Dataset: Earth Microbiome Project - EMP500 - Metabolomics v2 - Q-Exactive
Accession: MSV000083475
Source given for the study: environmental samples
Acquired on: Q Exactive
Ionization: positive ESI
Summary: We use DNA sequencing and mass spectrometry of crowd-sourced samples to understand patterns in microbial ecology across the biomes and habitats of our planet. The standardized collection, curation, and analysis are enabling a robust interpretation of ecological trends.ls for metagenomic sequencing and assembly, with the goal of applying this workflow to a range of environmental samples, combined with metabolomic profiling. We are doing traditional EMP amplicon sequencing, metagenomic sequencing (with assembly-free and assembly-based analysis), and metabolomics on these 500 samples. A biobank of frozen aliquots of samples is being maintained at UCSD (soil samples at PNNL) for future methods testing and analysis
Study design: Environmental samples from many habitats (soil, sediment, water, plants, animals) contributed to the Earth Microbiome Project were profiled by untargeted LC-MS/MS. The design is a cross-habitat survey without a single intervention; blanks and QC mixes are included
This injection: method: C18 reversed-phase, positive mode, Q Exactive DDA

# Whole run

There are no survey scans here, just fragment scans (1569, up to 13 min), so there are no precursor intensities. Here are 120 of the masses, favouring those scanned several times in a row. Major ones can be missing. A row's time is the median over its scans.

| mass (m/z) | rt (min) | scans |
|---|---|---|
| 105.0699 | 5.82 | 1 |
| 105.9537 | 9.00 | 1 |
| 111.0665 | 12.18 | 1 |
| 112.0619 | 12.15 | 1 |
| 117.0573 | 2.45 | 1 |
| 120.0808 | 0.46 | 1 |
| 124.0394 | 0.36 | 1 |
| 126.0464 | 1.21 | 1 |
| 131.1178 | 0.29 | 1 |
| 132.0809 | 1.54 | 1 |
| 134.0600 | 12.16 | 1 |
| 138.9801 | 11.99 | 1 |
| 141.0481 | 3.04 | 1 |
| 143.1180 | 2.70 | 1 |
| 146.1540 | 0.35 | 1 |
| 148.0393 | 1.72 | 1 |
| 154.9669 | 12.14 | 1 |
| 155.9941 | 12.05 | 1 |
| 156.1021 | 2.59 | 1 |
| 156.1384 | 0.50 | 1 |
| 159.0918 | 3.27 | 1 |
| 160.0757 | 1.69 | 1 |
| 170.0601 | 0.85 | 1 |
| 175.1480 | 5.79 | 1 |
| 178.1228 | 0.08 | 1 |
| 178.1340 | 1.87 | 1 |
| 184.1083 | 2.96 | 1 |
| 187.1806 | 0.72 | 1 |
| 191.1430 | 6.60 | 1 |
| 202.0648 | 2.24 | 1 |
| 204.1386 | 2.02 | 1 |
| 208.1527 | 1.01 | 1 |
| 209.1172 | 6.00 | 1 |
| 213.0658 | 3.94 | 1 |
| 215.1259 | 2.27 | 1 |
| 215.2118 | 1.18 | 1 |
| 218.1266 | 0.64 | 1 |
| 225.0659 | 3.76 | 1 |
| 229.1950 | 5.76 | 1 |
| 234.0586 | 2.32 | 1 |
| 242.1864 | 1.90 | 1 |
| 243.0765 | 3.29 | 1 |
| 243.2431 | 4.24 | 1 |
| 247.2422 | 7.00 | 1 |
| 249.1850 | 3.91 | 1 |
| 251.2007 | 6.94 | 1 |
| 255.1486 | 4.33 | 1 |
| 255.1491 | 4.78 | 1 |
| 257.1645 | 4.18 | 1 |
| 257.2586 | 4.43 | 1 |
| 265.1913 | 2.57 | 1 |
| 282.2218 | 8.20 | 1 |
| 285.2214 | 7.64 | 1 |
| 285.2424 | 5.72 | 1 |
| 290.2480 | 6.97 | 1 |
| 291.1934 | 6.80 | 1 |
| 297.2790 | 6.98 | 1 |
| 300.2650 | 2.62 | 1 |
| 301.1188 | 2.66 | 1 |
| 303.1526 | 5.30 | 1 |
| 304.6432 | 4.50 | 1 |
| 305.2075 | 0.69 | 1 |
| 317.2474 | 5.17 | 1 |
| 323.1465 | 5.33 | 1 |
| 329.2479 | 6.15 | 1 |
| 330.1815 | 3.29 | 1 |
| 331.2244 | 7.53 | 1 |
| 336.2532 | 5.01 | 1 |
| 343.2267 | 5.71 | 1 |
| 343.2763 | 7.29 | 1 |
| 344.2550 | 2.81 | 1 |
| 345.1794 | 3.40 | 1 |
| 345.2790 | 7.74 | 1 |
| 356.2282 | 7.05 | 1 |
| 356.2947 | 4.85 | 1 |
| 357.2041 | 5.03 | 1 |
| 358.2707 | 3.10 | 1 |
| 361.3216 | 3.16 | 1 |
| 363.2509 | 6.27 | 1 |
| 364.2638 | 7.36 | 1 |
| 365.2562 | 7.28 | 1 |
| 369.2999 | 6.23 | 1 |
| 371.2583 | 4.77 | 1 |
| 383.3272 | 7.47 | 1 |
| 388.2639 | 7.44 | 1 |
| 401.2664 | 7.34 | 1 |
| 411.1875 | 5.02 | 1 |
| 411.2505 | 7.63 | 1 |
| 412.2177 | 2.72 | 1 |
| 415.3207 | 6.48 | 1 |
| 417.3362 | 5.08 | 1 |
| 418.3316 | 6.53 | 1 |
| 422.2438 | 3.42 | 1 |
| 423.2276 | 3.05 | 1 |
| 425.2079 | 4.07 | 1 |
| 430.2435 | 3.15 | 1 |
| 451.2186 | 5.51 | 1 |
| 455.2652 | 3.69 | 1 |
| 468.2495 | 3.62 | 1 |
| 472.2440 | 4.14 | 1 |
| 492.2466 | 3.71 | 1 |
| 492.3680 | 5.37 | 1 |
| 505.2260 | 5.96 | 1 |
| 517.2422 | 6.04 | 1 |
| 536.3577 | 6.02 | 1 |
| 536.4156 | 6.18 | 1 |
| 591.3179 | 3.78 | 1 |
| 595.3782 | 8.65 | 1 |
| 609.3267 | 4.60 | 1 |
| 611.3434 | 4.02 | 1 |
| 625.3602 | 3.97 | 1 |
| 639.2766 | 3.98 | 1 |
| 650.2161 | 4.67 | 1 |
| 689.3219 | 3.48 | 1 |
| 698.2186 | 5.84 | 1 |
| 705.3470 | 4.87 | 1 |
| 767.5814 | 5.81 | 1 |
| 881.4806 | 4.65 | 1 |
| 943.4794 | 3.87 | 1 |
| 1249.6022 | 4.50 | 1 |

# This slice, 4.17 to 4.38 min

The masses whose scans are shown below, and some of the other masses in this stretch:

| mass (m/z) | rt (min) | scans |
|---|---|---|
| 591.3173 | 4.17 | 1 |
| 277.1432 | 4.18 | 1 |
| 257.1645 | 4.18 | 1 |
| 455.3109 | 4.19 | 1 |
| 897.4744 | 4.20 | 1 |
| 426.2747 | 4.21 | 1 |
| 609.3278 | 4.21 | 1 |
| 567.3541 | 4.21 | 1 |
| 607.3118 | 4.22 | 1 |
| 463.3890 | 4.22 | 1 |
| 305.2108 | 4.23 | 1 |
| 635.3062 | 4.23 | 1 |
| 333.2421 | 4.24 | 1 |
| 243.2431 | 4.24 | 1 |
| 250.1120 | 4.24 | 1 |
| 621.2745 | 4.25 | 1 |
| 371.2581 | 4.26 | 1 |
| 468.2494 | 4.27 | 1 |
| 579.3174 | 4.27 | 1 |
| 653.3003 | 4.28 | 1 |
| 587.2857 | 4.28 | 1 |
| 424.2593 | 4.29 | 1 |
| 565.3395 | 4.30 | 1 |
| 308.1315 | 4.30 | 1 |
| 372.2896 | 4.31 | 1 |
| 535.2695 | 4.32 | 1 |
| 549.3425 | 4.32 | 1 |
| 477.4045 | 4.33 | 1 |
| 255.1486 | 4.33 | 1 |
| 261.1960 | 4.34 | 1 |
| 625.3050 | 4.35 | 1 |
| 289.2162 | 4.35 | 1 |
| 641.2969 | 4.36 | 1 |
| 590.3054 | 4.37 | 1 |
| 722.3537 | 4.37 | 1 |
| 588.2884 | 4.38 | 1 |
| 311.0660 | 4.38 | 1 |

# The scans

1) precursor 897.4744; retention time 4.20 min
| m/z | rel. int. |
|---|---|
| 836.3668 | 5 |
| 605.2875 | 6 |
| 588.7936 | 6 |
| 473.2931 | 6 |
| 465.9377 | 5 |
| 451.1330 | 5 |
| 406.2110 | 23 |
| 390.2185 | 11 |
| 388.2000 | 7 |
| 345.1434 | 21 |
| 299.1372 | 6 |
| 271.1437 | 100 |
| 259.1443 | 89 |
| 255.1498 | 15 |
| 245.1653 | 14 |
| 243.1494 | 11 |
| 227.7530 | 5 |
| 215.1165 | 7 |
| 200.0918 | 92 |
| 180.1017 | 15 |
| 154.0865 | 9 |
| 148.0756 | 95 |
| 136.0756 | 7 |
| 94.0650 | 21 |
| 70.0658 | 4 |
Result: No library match. No confident formula. Small ions: 154.0865 C8H12NO2+, 136.0756 C8H10NO+, 94.0650 C6H8N+.

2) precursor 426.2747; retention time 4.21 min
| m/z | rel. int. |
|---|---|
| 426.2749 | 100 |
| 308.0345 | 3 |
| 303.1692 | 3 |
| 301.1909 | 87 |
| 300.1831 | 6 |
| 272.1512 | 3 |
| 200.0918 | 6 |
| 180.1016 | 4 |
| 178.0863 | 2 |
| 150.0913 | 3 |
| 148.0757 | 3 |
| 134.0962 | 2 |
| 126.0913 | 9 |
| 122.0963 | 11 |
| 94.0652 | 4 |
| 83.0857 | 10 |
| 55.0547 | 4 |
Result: Best ion formula, uncertain: C25H36N3O3+. Estimated probability 0.69.
Assigned peaks: 426.2749 C25H36N3O3+ (precursor); 301.1909 C18H25N2O2+; 180.1016 C10H14NO2+; 126.0913 C7H12NO+; 122.0963 C8H12N+; 94.0652 C6H8N+; 83.0857 C6H11+; 55.0547 C4H7+

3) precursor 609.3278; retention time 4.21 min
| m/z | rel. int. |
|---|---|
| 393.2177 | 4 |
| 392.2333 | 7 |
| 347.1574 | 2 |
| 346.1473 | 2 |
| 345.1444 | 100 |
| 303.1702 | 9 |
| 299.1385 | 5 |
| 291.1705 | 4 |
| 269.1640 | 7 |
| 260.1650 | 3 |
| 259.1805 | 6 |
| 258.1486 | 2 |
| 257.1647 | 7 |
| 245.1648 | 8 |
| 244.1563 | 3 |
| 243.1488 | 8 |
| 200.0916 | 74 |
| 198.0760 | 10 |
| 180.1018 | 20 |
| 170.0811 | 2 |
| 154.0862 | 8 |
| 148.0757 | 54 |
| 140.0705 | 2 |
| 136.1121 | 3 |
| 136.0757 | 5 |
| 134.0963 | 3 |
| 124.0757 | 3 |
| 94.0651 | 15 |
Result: C33H45N4O7+; most likely C33H44N4O7 as [M+H]+. No structure assigned. Estimated probability 0.80. Class: Tetrapyrroles and derivatives. This scan alone may not settle the call.
Assigned peaks: 393.2177 C24H29N2O3+; 392.2333 C24H30N3O2+; 345.1444 C18H21N2O5+; 303.1702 C17H23N2O3+; 299.1385 C17H19N2O3+; 269.1640 C17H21N2O+; 259.1805 C16H23N2O+; 257.1647 C16H21N2O+; 245.1648 C15H21N2O+; 243.1488 C15H19N2O+; 200.0916 C9H14NO4+; 198.0760 C9H12NO4+; 180.1018 C10H14NO2+; 154.0862 C8H12NO2+; 148.0757 C9H10NO+; 136.0757 C8H10NO+; 94.0651 C6H8N+
Possible structures for C33H44N4O7 [M+H]+ (probability): CCC1=C(C)C(Cc2[nH]c(Cc3[nH]c(CC4NC(=O)C(C)=C4CCO)c(C)c3CCC(=O)O)c(CCC(=O)O)c2C)NC1=O, p=22%; CC=C1C(=O)NC(Cc2[nH]c(Cc3[nH]c(=CC4NC(=O)C(C)C4CC)c(=CO)c3CCC(=O)O)c(CCC(=O)O)c2C)C1C, p=3%; CCC1C(=O)NC(Cc2[nH]c(Cc3[nH]c(C=C4NC(=O)C(C)C4CC)c(C)c3CCC(=O)O)c(CCC(=O)O)c2C)C1=CO, p=3%; not listed, p=72%

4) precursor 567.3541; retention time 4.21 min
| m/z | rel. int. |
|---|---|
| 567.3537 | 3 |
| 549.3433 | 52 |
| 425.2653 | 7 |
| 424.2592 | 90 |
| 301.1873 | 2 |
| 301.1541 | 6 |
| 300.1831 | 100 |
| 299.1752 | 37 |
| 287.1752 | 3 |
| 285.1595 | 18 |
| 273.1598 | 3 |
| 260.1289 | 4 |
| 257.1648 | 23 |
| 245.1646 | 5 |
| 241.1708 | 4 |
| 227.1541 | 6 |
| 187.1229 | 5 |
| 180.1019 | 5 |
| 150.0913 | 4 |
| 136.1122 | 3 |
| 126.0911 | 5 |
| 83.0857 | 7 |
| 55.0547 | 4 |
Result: C32H47N4O5+; most likely C32H46N4O5 as [M+H]+. No structure assigned. Estimated probability 0.72.
Assigned peaks: 567.3537 C32H47N4O5+ (precursor); 549.3433 C32H45N4O4+ (loss of H2O); 424.2592 C25H34N3O3+; 301.1541 C17H21N2O3+; 300.1831 C18H24N2O2+•; 299.1752 C18H23N2O2+; 285.1595 C17H21N2O2+; 260.1289 C15H18NO3+; 257.1648 C16H21N2O+; 245.1646 C15H21N2O+; 227.1541 C15H19N2+; 187.1229 C12H15N2+; 180.1019 C10H14NO2+; 126.0911 C7H12NO+; 83.0857 C6H11+

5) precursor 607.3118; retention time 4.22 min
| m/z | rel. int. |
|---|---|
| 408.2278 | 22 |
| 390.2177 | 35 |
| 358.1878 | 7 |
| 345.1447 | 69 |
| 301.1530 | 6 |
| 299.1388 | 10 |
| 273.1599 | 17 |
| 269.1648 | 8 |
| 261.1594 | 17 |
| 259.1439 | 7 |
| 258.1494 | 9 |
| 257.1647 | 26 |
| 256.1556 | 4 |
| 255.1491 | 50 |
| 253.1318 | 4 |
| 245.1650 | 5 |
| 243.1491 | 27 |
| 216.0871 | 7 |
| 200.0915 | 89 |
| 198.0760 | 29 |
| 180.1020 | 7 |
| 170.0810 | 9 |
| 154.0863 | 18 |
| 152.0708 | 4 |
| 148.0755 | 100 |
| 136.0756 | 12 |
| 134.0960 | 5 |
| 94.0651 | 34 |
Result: Tentatively C=CC1=C(C)C(Cc2[nH]c(Cc3[nH]c(C=C4NC(=O)C(C)C4CC)c(C)c3CC(O)C(=O)O)c(CCC(=O)O)c2C)NC1=O or a related isomer (C33H42N4O7, [M+H]+). Estimated probability 0.52. Class: Tetrapyrroles and derivatives.
Assigned peaks: 408.2278 C24H30N3O3+; 390.2177 C24H28N3O2+; 345.1447 C18H21N2O5+; 299.1388 C17H19N2O3+; 273.1599 C16H21N2O2+; 269.1648 C17H21N2O+; 261.1594 C15H21N2O2+; 259.1439 C15H19N2O2+; 258.1494 C16H20NO2+; 257.1647 C16H21N2O+; 255.1491 C16H19N2O+; 245.1650 C15H21N2O+; 243.1491 C15H19N2O+; 216.0871 C9H14NO5+; 200.0915 C9H14NO4+; 198.0760 C9H12NO4+; 180.1020 C10H14NO2+; 170.0810 C8H12NO3+; 154.0863 C8H12NO2+; 152.0708 C8H10NO2+; 148.0755 C9H10NO+; 136.0756 C8H10NO+; 134.0960 C9H12N+; 94.0651 C6H8N+

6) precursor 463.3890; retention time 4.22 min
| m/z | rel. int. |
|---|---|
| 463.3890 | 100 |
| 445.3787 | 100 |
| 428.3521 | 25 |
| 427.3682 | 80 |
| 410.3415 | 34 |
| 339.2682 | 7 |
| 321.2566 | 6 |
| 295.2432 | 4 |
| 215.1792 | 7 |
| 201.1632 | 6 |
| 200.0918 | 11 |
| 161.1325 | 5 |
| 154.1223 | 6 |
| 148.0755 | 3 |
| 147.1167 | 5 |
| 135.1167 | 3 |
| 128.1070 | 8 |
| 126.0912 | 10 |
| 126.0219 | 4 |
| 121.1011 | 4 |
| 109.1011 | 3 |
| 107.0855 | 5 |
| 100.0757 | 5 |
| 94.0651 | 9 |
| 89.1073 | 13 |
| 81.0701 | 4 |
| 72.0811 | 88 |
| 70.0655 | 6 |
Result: C28H51N2O3+; most likely C28H50N2O3 as [M+H]+. No structure assigned. Estimated probability 0.95. Class: Steroids and steroid derivatives.
Assigned peaks: 463.3890 C28H51N2O3+ (precursor); 445.3787 C28H49N2O2+ (loss of H2O); 428.3521 C28H46NO2+ (loss of H2O + NH3); 427.3682 C28H47N2O+ (loss of 2 H2O); 410.3415 C28H44NO+ (loss of 2 H2O + NH3); 215.1792 C16H23+; 201.1632 C15H21+; 161.1325 C12H17+; 154.1223 C9H16NO+; 147.1167 C11H15+; 128.1070 C7H14NO+; 126.0912 C7H12NO+; 107.0855 C8H11+; 100.0757 C5H10NO+; 94.0651 C6H8N+; 89.1073 C4H13N2+; 72.0811 C4H10N+; 70.0655 C4H8N+

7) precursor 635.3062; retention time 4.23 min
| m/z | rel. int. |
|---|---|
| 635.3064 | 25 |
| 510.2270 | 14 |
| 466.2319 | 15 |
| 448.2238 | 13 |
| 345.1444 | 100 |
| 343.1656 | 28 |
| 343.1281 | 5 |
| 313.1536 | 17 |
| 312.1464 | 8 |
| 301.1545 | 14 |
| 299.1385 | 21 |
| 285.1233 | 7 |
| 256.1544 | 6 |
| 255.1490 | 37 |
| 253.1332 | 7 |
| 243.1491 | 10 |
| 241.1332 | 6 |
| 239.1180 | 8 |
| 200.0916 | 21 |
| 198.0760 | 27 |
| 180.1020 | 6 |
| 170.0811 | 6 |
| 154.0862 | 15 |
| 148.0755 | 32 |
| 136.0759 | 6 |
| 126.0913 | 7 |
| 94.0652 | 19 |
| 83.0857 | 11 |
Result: Best ion formula, uncertain: C34H43N4O8+. The call may need more than this one scan. Estimated probability 0.61.
Assigned peaks: 635.3064 C34H43N4O8+ (precursor); 510.2270 C32H32NO5+; 466.2319 C23H34N2O8+•; 448.2238 C26H30N3O4+; 345.1444 C18H21N2O5+; 343.1656 C19H23N2O4+; 343.1281 C18H19N2O5+; 301.1545 C17H21N2O3+; 299.1385 C17H19N2O3+; 285.1233 C16H17N2O3+; 255.1490 C16H19N2O+; 253.1332 C16H17N2O+; 243.1491 C15H19N2O+; 241.1332 C15H17N2O+; 239.1180 C15H15N2O+; 200.0916 C9H14NO4+; 198.0760 C9H12NO4+; 180.1020 C10H14NO2+; 170.0811 C8H12NO3+; 154.0862 C8H12NO2+; 148.0755 C9H10NO+; 136.0759 C8H10NO+; 126.0913 C7H12NO+; 94.0652 C6H8N+; 83.0857 C6H11+

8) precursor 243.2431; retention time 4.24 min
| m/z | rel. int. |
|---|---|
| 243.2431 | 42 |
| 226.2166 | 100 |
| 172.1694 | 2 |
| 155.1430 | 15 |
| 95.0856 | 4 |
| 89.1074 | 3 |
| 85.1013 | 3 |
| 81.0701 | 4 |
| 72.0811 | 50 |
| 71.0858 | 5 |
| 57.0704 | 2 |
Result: C14H31N2O+; most likely C14H30N2O as [M+H]+. No structure assigned. Estimated probability 0.99.
Assigned peaks: 243.2431 C14H31N2O+ (precursor); 226.2166 C14H28NO+ (loss of NH3); 155.1430 C10H19O+ (loss of C4H12N2); 95.0856 C7H11+; 81.0701 C6H9+; 72.0811 C4H10N+; 71.0858 C5H11+
Possible structures for C14H30N2O [M+H]+ (probability): N-(4-aminobutyl)decanamide, CCCCCCCCCC(=O)NCCCCN (in silico), p=12%; not listed, p=88%

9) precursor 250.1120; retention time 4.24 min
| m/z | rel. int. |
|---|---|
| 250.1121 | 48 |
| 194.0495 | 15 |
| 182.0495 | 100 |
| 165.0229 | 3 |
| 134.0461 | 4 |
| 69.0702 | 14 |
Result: [M+H]+ of C11H15N5S; best candidate, uncertain: N-(3-methylbut-2-enyl)-2-methylsulfanyl-7H-purin-6-amine, CSc1nc(NCC=C(C)C)c2[nH]cnc2n1. Estimated probability 0.62.
Assigned peaks: 250.1121 C11H16N5S+ (precursor); 194.0495 C7H8N5S+ (loss of C4H8); 182.0495 C6H8N5S+ (loss of C5H8); 134.0461 C5H4N5+; 69.0702 C5H9+
Possible structures for C11H15N5S [M+H]+ (probability): N-(3-methylbut-2-enyl)-2-methylsulfanyl-7H-purin-6-amine, CSc1nc(NCC=C(C)C)c2[nH]cnc2n1, p=62%; not listed, p=38%

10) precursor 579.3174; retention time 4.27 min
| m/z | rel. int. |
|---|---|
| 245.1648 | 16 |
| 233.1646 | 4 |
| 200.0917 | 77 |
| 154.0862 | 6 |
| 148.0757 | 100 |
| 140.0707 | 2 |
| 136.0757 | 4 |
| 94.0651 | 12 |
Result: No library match. Candidate ion formulas, none certain: C32H43N4O6+, score 0.20. Small ions: 154.0862 C8H12NO2+, 94.0651 C6H8N+.

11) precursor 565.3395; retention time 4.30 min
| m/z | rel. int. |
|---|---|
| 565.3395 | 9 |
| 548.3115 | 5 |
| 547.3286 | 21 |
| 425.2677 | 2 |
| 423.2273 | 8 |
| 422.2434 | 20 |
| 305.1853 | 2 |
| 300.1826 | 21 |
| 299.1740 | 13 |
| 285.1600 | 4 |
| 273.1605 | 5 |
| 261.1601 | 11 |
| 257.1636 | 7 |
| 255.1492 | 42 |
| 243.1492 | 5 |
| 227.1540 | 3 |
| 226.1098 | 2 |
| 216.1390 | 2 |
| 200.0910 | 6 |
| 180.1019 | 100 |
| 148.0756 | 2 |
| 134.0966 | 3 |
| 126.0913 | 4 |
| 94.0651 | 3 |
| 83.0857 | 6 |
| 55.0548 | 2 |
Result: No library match. No confident formula. Losses from the precursor: H2O to 547.3286. Small ions: 83.0857 C6H11+.

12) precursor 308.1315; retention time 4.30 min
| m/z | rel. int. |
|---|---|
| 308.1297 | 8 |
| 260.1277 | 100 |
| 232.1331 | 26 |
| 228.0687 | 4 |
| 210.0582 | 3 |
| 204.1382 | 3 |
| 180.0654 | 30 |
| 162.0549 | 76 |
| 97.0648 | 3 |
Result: Level 4: C16H21NO3S | [M+H]+.
Assigned peaks: 308.1297 C16H22NO3S+ (precursor); 260.1277 C15H18NO3+ (loss of CH4S); 232.1331 C14H18NO2+ (loss of C2H4OS); 228.0687 C10H14NO3S+ (loss of C6H8); 180.0654 C9H10NO3+; 162.0549 C9H8NO2+

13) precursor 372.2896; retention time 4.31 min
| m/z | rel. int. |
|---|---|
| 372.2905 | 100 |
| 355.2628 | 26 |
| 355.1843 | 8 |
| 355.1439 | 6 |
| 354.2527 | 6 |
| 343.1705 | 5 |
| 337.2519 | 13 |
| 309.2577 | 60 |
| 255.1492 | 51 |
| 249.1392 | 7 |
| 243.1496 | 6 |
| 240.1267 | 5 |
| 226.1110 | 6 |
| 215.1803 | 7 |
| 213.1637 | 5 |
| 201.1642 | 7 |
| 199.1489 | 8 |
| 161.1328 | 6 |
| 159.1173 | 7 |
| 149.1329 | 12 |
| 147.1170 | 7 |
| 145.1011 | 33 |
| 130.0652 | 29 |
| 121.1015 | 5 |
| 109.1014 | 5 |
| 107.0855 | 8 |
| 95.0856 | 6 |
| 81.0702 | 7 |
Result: The ion is C24H38NO2+. Estimated probability 0.98. Class: Steroids and steroid derivatives.
Assigned peaks: 372.2905 C24H38NO2+ (precursor); 355.2628 C24H35O2+ (loss of NH3); 337.2519 C24H33O+ (loss of H2O + NH3); 309.2577 C23H33+ (loss of CH5NO2); 215.1803 C16H23+; 213.1637 C16H21+; 201.1642 C15H21+; 199.1489 C15H19+; 161.1328 C12H17+; 159.1173 C12H15+; 149.1329 C11H17+; 147.1170 C11H15+; 145.1011 C11H13+; 130.0652 C9H8N+; 121.1015 C9H13+; 109.1014 C8H13+; 107.0855 C8H11+; 95.0856 C7H11+; 81.0702 C6H9+

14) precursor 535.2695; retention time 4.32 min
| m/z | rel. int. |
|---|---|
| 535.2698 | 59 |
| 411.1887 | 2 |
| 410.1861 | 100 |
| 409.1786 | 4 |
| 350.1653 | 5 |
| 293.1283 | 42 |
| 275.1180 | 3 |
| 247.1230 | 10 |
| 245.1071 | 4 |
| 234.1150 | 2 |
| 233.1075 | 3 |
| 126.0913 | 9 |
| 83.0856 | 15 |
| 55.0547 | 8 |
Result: Best ion formula, uncertain: C33H35N4O3+. Estimated probability 0.53.
Assigned peaks: 535.2698 C33H35N4O3+ (precursor); 410.1861 C26H24N3O2+; 350.1653 C24H20N3+; 293.1283 C18H17N2O2+; 247.1230 C17H15N2+; 245.1071 C17H13N2+; 126.0913 C7H12NO+; 83.0856 C6H11+; 55.0547 C4H7+

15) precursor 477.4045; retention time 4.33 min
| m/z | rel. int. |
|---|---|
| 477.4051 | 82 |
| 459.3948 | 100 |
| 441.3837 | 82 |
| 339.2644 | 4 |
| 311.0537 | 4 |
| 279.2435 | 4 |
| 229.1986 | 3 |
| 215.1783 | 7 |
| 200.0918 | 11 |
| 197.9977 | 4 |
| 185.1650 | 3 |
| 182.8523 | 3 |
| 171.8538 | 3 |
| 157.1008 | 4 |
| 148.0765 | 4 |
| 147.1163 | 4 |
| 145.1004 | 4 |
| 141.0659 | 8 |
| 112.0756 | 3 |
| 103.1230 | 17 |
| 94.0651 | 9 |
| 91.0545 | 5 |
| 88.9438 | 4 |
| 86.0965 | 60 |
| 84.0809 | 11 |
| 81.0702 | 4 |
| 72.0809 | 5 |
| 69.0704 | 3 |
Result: C29H53N2O3+; most likely C29H52N2O3 as [M+H]+. No structure assigned. Estimated probability 0.89. Class: Steroids and steroid derivatives.
Assigned peaks: 477.4051 C29H53N2O3+ (precursor); 459.3948 C29H51N2O2+ (loss of H2O); 441.3837 C29H49N2O+ (loss of 2 H2O); 148.0765 C9H10NO+; 147.1163 C11H15+; 145.1004 C11H13+; 141.0659 C6H9N2O2+; 103.1230 C5H15N2+; 94.0651 C6H8N+; 91.0545 C7H7+; 86.0965 C5H12N+; 84.0809 C5H10N+; 81.0702 C6H9+; 72.0809 C4H10N+
Possible structures for C29H52N2O3 [M+H]+ (probability): CC(CCC(=O)NCCCCCN)C1CCC2C3CC(O)C4CC(O)CCC4(C)C3CCC12C (in silico), p=10%; CC(CCC(=O)NCCCN(C)C)C1CCC2C3CCC4CC(O)CCC4(C)C3CC(O)C12C, p=5%; not listed, p=85%

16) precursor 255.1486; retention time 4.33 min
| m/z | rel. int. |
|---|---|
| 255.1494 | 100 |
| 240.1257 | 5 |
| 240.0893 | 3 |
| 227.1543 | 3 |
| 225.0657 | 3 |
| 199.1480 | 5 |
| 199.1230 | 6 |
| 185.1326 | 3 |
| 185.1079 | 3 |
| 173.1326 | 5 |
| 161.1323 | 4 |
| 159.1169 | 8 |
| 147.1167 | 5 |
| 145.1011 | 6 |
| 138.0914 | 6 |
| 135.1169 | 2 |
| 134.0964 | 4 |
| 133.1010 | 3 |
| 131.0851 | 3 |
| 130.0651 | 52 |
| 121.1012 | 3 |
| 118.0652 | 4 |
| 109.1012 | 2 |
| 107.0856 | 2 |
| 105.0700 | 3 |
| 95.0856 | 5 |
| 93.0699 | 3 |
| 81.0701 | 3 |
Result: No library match. Candidate ion formulas, none certain: C16H19N2O+, score 0.20. Small ions: 173.1326 C13H17+, 161.1323 C12H17+, 159.1169 C12H15+, 147.1167 C11H15+, 145.1011 C11H13+, 138.0914 C8H12NO+, 134.0964 C9H12N+, 133.1010 C10H13+, 131.0851 C10H11+, 130.0651 C9H8N+, 121.1012 C9H13+, 118.0652 C8H8N+, 105.0700 C8H9+, 95.0856 C7H11+, 93.0699 C7H9+, 81.0701 C6H9+.

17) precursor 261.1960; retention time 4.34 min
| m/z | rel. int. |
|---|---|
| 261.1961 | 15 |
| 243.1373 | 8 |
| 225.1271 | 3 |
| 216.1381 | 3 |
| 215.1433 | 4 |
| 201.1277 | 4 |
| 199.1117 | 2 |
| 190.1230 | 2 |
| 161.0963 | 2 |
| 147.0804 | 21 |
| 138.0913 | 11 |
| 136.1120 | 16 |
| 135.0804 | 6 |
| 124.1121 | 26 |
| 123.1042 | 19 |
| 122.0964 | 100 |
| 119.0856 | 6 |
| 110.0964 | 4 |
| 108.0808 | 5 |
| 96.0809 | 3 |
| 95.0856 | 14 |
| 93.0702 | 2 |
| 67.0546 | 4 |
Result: The ion is C16H25N2O+. Estimated probability 0.98.
Assigned peaks: 261.1961 C16H25N2O+ (precursor); 215.1433 C15H19O+ (loss of CH6N2); 147.0804 C10H11O+; 138.0913 C8H12NO+; 136.1120 C9H14N+; 135.0804 C9H11O+; 124.1121 C8H14N+; 122.0964 C8H12N+; 119.0856 C9H11+; 108.0808 C7H10N+; 95.0856 C7H11+

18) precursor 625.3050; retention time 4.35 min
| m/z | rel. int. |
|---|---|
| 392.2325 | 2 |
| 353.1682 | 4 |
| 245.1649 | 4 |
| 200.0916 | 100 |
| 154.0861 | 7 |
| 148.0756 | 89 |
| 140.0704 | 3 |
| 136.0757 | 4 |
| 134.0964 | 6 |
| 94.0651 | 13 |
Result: C33H45N4O6S+; most likely C33H44N4O6S as [M+H]+. No structure assigned. Estimated probability 0.93.
Assigned peaks: 353.1682 C21H25N2OS+; 245.1649 C15H21N2O+; 200.0916 C9H14NO4+; 154.0861 C8H12NO2+; 148.0756 C9H10NO+; 134.0964 C9H12N+; 94.0651 C6H8N+

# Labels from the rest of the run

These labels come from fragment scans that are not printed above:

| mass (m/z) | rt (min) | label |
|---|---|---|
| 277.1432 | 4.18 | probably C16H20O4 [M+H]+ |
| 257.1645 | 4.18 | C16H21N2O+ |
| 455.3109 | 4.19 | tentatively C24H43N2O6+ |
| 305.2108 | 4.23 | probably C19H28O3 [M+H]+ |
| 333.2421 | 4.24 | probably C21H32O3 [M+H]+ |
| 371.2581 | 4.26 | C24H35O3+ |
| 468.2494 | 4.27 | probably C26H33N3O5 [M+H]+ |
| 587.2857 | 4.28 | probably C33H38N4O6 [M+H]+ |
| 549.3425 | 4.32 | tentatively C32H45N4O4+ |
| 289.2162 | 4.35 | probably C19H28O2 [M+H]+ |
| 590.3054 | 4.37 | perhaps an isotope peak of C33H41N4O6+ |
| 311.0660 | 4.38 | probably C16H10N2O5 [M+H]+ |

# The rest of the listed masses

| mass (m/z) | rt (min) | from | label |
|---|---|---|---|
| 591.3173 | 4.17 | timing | probably [M+H-H2O]+ of the molecule that gives 609.3278 (C33H44N4O7) |
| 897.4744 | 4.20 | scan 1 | unknown |
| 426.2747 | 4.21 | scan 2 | tentatively C25H36N3O3+ |
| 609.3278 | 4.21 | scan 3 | probably C33H44N4O7 [M+H]+ |
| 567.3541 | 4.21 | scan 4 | probably C32H46N4O5 [M+H]+ |
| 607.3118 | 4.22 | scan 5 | tentatively C=CC1=C(C)C(Cc2[nH]c(Cc3[nH]c(C=C4NC(=O)C(C)C4CC)c(C)c3CC(O)C(=O)O)c(CCC(=O)O)c2C)NC1=O or an isomer, C33H42N4O7 [M+H]+ |
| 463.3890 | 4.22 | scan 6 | probably C28H50N2O3 [M+H]+ |
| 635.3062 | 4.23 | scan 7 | tentatively C34H43N4O8+ |
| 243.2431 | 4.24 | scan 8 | probably C14H30N2O [M+H]+ |
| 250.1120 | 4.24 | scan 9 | tentatively N-(3-methylbut-2-enyl)-2-methylsulfanyl-7H-purin-6-amine, C11H15N5S [M+H]+ |
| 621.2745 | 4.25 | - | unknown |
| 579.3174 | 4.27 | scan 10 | unknown |
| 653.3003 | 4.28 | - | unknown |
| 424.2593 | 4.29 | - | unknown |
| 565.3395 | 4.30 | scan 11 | unknown |
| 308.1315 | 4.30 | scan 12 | probably C16H21NO3S [M+H]+ |
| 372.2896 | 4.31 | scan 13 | C24H38NO2+ |
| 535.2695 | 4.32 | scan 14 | tentatively C33H35N4O3+ |
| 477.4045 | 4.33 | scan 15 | probably C29H52N2O3 [M+H]+ |
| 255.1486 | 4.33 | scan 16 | unknown |
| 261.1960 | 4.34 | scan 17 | C16H25N2O+ |
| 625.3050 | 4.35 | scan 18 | probably C33H44N4O6S [M+H]+ |
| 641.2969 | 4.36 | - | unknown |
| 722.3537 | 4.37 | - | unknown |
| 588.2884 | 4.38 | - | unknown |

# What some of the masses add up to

- At 4.21 min, 2 masses probably come from one molecule, C33H44N4O7: 609.3278 [M+H]+ and 591.3173 [M+H-H2O]+.